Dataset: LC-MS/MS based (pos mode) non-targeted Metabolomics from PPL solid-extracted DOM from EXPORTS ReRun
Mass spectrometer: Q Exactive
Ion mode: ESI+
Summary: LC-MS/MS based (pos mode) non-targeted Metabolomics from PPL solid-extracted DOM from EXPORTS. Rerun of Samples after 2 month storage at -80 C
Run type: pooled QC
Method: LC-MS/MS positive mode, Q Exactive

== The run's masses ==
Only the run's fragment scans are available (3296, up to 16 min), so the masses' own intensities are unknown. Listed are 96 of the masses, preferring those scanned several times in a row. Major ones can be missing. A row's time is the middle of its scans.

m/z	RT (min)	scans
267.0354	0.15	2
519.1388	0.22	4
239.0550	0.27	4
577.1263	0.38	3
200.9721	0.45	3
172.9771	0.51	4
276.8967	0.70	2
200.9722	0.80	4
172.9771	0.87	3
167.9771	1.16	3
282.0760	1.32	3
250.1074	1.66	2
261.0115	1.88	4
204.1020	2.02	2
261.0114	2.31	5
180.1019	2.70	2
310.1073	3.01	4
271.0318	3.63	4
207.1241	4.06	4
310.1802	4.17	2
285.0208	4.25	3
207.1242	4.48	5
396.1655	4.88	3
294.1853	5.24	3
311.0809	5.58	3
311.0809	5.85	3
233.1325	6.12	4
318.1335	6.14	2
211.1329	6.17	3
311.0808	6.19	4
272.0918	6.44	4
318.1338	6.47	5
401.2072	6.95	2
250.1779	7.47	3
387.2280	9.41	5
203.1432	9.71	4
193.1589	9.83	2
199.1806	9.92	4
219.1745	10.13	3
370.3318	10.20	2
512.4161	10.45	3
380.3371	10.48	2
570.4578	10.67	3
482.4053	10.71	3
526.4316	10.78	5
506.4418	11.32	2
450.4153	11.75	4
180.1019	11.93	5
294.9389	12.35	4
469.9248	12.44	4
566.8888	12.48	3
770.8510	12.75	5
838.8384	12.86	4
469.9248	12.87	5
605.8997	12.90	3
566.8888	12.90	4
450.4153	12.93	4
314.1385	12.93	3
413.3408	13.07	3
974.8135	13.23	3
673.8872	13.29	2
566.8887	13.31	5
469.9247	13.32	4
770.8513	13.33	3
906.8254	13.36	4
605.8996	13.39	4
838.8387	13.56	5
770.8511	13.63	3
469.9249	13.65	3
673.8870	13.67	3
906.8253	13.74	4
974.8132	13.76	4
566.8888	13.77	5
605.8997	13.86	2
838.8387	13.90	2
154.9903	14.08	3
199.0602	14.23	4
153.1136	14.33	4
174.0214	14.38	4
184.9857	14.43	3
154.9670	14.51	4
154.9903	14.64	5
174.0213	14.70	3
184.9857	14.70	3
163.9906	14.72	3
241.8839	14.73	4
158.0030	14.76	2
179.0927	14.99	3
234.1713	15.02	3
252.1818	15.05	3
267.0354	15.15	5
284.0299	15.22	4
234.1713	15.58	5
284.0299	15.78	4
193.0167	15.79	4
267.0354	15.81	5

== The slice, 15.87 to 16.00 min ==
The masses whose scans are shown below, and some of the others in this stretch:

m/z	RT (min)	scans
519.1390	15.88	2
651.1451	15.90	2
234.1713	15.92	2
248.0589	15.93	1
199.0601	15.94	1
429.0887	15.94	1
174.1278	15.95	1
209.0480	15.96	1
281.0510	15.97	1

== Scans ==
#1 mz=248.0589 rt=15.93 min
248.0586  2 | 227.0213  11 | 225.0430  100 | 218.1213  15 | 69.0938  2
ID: Likely siloxane background ion.

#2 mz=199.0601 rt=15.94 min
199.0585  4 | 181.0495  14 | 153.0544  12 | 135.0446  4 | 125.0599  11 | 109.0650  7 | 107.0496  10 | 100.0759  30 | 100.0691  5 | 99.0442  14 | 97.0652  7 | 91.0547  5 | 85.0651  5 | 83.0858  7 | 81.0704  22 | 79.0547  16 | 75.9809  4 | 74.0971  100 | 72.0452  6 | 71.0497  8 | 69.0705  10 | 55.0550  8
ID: Composition C9H11O5+; not identified further. Some main peaks are unassigned, so the spectrum may be mixed.

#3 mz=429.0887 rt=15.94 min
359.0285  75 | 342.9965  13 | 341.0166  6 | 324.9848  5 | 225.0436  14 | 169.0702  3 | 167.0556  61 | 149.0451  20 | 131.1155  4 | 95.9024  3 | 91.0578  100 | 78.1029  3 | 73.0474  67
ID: Likely siloxane background ion.

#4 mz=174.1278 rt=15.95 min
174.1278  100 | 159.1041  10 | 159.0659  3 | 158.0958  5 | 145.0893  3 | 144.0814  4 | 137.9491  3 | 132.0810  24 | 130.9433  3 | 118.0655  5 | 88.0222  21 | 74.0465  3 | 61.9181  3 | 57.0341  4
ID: Composition C12H16N+; not identified further. A better scan would help confirm this.
Assigned peaks:
- 174.1278 C12H16N+ (precursor)
- 159.1041 C11H13N+•
- 145.0893 C10H11N+•
- 144.0814 C10H10N+ loss of C2H6
- 132.0810 C9H10N+ loss of C3H6
- 118.0655 C8H8N+ loss of C4H8
Possible structures for C12H15N [M+H]+ (probability):
- 2,2,4-Trimethyl-1,2-dihydroquinoline, CC1=CC(C)(C)Nc2ccccc21 0.34
- not listed 0.66

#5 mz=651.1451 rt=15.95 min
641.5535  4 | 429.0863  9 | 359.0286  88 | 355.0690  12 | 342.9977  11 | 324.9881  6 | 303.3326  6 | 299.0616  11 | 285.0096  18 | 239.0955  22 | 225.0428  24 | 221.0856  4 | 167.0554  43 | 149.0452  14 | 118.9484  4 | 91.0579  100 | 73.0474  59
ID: Likely siloxane background ion.

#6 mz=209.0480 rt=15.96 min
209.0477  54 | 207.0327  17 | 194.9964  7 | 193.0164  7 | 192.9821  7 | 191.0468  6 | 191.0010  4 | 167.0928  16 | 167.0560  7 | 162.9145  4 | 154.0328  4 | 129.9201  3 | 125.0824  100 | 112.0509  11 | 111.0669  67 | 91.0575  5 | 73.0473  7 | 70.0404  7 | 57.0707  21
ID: Unknown.

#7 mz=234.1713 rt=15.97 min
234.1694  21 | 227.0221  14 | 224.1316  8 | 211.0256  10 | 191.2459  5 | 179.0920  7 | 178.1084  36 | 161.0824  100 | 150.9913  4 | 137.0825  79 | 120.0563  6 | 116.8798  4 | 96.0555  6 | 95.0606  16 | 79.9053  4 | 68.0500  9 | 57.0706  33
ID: Likely formula C12H19N5 ([M+H]+, ion C12H20N5+).
Assigned peaks:
- 234.1694 C12H20N5+ (precursor)
- 178.1084 C8H12N5+ loss of C4H8
- 161.0824 C8H9N4+ loss of C4H11N
- 137.0825 C6H9N4+ loss of C6H11N
- 120.0563 C6H6N3+
- 96.0555 C4H6N3+
- 95.0606 C5H7N2+
- 68.0500 C4H6N+
- 57.0706 C4H9+

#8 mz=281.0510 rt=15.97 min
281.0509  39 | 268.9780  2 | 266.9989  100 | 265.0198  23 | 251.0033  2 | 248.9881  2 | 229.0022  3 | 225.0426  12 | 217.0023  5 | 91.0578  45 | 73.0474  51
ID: Likely siloxane background ion.

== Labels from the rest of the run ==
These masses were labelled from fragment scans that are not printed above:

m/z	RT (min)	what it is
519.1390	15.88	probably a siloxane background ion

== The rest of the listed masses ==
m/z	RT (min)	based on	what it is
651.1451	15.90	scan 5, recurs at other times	probably a siloxane background ion (perhaps background, or a peak's tail)
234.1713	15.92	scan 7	probably C12H19N5 [M+H]+
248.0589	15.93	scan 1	probably a siloxane background ion
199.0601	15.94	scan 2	probably C9H11O5+ (the spectrum may be mixed)
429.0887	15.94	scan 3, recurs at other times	probably a siloxane background ion (perhaps background, or a peak's tail)
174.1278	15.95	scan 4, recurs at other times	probably C12H16N+ (perhaps background, or a peak's tail)
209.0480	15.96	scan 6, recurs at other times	unlabelled (perhaps background, or a peak's tail)
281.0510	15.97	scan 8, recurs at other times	probably a siloxane background ion (perhaps background, or a peak's tail)